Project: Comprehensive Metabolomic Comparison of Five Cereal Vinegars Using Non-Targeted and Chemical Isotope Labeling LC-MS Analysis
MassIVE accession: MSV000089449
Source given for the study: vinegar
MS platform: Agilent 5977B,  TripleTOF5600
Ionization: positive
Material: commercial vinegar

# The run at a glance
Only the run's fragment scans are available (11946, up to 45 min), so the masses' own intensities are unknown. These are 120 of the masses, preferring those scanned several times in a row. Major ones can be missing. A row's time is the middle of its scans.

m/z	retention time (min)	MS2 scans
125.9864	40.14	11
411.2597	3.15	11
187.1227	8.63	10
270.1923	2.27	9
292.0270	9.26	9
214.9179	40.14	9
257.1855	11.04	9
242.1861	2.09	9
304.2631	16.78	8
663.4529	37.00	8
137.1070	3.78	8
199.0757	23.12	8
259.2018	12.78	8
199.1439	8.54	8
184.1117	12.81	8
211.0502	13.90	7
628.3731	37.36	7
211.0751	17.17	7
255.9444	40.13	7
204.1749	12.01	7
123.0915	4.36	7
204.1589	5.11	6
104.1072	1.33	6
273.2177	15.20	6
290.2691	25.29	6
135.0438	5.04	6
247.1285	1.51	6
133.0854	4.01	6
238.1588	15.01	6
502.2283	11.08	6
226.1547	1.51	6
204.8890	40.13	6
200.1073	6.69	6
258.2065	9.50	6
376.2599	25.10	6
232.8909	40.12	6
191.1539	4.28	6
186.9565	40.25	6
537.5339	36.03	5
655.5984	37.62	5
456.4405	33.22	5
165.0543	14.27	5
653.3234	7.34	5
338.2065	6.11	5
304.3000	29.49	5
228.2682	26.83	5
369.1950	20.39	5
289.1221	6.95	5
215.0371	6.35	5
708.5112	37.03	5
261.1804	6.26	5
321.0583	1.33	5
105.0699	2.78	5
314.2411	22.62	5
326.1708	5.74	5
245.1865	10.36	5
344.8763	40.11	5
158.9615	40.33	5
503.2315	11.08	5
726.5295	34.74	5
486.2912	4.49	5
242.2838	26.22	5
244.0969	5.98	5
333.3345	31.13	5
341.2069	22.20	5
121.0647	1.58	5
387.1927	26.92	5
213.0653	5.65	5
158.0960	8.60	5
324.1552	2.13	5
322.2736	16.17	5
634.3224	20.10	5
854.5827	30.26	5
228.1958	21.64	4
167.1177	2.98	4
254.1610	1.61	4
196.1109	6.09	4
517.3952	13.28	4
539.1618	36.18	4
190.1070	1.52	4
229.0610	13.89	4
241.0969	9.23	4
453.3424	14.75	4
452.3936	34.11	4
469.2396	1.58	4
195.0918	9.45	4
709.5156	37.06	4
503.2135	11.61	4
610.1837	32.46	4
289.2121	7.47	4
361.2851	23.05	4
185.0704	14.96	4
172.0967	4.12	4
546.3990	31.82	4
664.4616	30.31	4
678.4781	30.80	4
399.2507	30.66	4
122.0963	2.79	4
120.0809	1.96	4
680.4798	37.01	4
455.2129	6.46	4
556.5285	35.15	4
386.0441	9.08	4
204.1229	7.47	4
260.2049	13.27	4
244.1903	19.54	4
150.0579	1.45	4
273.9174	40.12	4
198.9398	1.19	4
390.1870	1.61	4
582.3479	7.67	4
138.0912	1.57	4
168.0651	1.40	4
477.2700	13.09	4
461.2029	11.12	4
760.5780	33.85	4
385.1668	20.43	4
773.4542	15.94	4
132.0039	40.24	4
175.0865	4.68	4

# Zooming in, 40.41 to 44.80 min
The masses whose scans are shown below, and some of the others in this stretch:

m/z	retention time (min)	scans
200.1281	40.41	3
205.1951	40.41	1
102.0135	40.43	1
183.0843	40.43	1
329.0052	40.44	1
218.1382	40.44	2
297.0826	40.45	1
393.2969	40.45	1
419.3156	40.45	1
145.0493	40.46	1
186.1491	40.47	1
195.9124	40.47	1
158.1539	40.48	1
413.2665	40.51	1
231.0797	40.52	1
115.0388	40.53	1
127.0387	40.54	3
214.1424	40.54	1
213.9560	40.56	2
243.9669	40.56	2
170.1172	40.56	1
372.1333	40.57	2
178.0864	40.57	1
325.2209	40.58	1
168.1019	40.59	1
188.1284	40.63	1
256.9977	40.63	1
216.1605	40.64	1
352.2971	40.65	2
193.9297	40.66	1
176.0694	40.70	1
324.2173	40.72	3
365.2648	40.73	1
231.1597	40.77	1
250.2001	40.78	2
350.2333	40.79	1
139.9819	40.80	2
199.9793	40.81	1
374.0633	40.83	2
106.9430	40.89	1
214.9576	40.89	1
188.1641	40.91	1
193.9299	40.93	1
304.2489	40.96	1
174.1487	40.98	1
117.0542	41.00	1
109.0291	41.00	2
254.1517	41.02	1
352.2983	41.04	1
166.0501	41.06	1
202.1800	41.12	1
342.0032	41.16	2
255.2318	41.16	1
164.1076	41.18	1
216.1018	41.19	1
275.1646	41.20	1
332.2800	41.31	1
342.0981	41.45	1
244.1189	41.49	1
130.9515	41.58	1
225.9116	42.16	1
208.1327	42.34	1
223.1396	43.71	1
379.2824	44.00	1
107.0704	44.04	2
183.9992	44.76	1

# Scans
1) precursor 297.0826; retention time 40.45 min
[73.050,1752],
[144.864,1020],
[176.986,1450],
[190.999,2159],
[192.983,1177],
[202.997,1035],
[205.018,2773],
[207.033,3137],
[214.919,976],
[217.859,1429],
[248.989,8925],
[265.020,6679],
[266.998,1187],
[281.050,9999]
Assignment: Reads as siloxane background ion.

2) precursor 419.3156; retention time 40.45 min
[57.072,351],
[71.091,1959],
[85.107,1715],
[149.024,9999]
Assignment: Composition C26H43O4+; not identified further. Class: Benzene and substituted derivatives.
Chance of each structure for C26H42O4 [M+H]+: Diisononyl phthalate, CC(C)CCCCCCOC(=O)c1ccccc1C(=O)OCCCCCCC(C)C 18%; other 82%

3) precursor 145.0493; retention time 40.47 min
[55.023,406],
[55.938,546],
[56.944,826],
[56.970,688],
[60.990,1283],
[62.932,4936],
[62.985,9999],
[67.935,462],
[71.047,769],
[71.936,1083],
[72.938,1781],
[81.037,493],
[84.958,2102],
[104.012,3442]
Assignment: Composition C6H9O4+; not identified further. Much of the strong signal is not assigned to this ion.

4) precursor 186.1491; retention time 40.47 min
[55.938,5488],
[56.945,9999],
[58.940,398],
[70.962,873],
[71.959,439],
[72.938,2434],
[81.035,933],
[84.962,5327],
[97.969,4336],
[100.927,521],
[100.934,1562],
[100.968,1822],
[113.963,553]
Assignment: Composition C10H20NO2+; not identified further. Much of the strong signal is not assigned to this ion.

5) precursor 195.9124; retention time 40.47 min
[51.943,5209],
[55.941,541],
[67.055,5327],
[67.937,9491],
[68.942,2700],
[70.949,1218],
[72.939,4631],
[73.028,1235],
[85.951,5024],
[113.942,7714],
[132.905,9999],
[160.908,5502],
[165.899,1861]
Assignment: No annotation.

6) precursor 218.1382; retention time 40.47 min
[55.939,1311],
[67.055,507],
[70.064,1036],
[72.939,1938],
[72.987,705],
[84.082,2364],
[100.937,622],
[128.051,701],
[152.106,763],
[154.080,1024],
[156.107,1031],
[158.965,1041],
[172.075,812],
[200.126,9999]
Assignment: Ion formula probably C10H20NO4+.

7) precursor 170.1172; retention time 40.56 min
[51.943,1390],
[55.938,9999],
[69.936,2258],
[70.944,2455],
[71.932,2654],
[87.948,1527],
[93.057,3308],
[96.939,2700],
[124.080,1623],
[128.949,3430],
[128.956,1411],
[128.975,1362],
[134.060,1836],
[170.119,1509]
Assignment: Ion C9H16NO2+, likely [M+H]+ of C9H15NO2; structure open. Much of the strong signal is not assigned to this ion.

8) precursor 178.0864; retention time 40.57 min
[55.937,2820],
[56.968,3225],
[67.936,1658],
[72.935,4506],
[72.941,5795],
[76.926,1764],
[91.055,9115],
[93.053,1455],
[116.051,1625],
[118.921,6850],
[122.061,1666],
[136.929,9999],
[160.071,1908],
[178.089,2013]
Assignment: Ion formula probably C10H12NO2+. Much of the strong signal is not assigned to this ion.

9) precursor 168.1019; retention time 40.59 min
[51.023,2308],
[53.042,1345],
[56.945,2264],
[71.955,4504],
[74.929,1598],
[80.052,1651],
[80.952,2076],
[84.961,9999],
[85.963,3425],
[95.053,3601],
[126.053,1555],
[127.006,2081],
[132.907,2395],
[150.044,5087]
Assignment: Ion formula probably C9H14NO2+. Much of the strong signal is not assigned to this ion.

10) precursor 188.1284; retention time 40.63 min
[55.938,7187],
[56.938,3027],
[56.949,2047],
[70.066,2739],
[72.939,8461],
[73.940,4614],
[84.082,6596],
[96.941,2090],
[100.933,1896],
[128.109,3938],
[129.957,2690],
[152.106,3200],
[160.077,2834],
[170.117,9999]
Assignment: Ion C9H18NO3+, likely [M+H]+ of C9H17NO3; structure open. Much of the strong signal is not assigned to this ion.

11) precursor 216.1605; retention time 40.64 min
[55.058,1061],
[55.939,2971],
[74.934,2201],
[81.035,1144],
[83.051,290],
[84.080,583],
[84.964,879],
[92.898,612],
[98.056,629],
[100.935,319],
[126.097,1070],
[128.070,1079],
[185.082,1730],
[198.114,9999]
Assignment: Low-mass fragments fit 84.080 C5H10N+.

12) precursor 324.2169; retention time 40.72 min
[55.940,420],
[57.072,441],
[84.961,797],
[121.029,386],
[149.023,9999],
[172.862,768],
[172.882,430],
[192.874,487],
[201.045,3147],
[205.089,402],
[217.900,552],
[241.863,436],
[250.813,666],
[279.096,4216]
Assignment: Ion C18H30NO4+, likely [M+NH4]+ of C18H26O4; structure open. Class: Benzene and substituted derivatives.

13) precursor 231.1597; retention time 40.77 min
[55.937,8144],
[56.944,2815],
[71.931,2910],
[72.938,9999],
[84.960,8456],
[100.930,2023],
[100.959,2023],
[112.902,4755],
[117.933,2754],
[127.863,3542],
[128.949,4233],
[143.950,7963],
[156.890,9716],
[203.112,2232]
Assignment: Unknown.

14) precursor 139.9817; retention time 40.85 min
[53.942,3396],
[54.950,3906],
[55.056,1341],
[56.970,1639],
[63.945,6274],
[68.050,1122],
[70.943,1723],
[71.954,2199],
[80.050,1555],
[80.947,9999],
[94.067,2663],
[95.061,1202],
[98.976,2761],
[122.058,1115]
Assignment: Reads as inorganic or metal-containing ion.

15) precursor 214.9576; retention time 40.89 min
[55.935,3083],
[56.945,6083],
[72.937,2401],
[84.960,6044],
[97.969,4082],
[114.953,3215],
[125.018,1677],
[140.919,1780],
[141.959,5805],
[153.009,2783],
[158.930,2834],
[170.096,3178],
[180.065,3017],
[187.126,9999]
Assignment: No annotation.

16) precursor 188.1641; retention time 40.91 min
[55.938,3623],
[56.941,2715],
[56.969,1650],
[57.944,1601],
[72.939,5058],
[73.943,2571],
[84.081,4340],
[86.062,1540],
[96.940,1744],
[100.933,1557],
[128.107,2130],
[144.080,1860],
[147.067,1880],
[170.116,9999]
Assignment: Ion C10H22NO2+, likely [M+H]+ of C10H21NO2; structure open. Much of the strong signal is not assigned to this ion.

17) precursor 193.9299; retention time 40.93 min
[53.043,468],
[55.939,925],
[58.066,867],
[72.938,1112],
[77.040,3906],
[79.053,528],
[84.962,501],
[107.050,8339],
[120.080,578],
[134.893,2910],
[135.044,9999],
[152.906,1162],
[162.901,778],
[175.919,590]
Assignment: Unknown.

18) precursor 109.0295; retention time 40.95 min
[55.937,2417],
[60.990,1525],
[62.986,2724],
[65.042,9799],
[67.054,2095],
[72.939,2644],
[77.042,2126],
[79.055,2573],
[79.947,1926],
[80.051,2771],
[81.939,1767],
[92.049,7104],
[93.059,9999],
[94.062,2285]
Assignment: No annotation.

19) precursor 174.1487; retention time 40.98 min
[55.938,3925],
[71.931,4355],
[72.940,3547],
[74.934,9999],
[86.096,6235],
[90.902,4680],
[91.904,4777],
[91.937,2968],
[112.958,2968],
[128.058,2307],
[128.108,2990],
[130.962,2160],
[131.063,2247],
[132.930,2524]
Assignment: Precursor loses C2H6O to 128.108. Ion C9H20NO2+, likely [M+H]+ of C9H19NO2; structure open. Much of the strong signal is not assigned to this ion.

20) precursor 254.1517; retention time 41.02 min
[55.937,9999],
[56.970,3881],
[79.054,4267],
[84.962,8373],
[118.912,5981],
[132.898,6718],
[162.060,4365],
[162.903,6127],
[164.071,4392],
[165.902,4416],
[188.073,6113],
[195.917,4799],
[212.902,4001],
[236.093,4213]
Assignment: Not annotated.

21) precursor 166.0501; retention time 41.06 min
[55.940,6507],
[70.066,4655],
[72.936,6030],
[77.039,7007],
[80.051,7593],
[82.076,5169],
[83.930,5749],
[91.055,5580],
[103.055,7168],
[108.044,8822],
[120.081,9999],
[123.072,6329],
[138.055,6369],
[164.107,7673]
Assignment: Precursor loses CO to 138.055, C3H2O3 to 80.051. Ion C8H8NO3+, likely [M+H]+ of C8H7NO3; structure open. Much of the strong signal is not assigned to this ion.

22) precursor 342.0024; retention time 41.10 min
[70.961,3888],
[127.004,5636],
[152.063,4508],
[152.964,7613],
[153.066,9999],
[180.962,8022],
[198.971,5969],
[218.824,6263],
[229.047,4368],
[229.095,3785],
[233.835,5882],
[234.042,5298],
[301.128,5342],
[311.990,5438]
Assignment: Low-mass fragments fit 127.004 C5H3O4+.

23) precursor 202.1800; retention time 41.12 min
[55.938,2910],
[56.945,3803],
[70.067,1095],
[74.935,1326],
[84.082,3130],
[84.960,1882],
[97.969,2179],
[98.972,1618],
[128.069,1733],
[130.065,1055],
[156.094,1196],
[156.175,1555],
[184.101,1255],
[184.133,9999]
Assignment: Precursor loses CH2O2 to 156.175. Ion C11H24NO2+, likely [M+H]+ of C11H23NO2; structure open. Much of the strong signal is not assigned to this ion.

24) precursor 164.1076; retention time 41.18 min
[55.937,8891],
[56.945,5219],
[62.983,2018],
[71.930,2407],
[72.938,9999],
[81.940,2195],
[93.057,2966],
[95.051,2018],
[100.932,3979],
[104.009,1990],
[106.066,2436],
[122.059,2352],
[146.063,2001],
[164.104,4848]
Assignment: Low-mass fragments fit 106.066 C7H8N+.

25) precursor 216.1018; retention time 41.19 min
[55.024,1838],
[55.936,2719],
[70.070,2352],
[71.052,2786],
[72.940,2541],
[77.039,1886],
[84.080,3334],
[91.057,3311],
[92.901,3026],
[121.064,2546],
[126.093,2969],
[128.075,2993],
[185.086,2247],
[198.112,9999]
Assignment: Ion formula probably C13H14NO2+. Much of the strong signal is not assigned to this ion.

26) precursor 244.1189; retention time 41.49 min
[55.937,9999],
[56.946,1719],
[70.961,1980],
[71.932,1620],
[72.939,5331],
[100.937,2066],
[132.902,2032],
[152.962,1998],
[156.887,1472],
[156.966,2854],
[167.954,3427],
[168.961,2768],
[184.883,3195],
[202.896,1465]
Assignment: Unassigned.

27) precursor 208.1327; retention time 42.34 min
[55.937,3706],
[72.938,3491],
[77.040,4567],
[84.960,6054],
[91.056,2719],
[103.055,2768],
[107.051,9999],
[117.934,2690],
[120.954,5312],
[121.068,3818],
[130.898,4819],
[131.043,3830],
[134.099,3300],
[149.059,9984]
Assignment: Precursor loses C3H9N to 149.059. Composition C12H18NO2+; not identified further. Much of the strong signal is not assigned to this ion.

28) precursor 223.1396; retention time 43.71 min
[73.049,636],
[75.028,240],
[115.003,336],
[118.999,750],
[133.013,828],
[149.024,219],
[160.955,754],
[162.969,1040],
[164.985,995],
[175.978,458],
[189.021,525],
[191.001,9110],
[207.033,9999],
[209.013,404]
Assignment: Reads as siloxane background ion.

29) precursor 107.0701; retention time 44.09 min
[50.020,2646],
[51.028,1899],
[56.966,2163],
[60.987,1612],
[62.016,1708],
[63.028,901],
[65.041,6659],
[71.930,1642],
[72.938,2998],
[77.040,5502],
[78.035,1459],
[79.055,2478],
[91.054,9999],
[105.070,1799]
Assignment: Ion formula probably C4H11O3+. This spectrum alone may not be enough to confirm it. Much of the strong signal is not assigned to this ion.

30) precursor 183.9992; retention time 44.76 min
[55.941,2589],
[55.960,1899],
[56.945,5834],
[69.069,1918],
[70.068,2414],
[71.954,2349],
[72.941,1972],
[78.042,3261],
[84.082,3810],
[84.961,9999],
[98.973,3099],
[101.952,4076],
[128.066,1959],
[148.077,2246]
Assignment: Unknown.

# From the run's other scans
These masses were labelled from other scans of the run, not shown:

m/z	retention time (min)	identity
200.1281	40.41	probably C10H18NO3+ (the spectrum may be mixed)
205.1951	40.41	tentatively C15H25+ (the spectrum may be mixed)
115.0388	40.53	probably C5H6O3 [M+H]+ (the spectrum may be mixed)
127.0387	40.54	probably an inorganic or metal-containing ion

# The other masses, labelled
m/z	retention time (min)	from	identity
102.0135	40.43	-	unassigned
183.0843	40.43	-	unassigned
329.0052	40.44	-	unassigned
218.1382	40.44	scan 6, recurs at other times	tentatively C10H20NO4+ (perhaps background, or a peak's tail)
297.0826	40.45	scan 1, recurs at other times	probably a siloxane background ion (perhaps background, or a peak's tail)
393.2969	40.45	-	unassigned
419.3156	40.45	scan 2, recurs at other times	C26H43O4+ (perhaps background, or a peak's tail)
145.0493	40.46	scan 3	probably C6H9O4+ (the spectrum may be mixed)
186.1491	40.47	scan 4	probably C10H20NO2+ (the spectrum may be mixed)
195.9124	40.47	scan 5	unassigned
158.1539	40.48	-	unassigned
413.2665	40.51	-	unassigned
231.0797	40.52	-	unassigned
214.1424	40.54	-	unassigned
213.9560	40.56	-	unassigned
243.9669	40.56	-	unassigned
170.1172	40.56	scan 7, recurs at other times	probably C9H15NO2 [M+H]+ (the spectrum may be mixed) (perhaps background, or a peak's tail)
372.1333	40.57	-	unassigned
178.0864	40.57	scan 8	tentatively C10H12NO2+ (the spectrum may be mixed)
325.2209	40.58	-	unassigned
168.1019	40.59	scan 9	tentatively C9H14NO2+ (the spectrum may be mixed)
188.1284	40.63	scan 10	probably C9H17NO3 [M+H]+ (the spectrum may be mixed)
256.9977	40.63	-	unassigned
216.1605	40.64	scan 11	unassigned
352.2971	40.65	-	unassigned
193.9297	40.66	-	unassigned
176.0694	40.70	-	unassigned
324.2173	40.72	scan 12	probably C18H26O4 [M+NH4]+
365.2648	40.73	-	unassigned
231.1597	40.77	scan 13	unassigned
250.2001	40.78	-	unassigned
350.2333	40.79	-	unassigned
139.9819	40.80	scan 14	probably an inorganic or metal-containing ion
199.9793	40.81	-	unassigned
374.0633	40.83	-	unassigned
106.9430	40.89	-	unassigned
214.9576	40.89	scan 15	unassigned
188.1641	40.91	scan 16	probably C10H21NO2 [M+H]+ (the spectrum may be mixed)
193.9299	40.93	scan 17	unassigned
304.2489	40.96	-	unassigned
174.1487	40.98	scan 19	probably C9H19NO2 [M+H]+ (the spectrum may be mixed)
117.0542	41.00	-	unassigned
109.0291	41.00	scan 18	unassigned
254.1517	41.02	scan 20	unassigned
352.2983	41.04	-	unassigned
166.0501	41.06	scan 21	probably C8H7NO3 [M+H]+ (the spectrum may be mixed)
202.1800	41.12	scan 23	probably C11H23NO2 [M+H]+ (the spectrum may be mixed)
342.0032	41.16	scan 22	unassigned
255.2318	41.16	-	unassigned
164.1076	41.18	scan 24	unassigned
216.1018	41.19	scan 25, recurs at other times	tentatively C13H14NO2+ (the spectrum may be mixed) (perhaps background, or a peak's tail)
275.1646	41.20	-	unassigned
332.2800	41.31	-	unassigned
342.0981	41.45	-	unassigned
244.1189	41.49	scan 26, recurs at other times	unassigned (perhaps background, or a peak's tail)
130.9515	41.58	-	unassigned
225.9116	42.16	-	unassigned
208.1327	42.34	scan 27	probably C12H18NO2+ (the spectrum may be mixed)
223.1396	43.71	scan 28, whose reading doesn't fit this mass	unassigned
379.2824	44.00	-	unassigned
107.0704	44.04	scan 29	tentatively C4H11O3+ (the spectrum may be mixed)
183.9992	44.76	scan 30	unassigned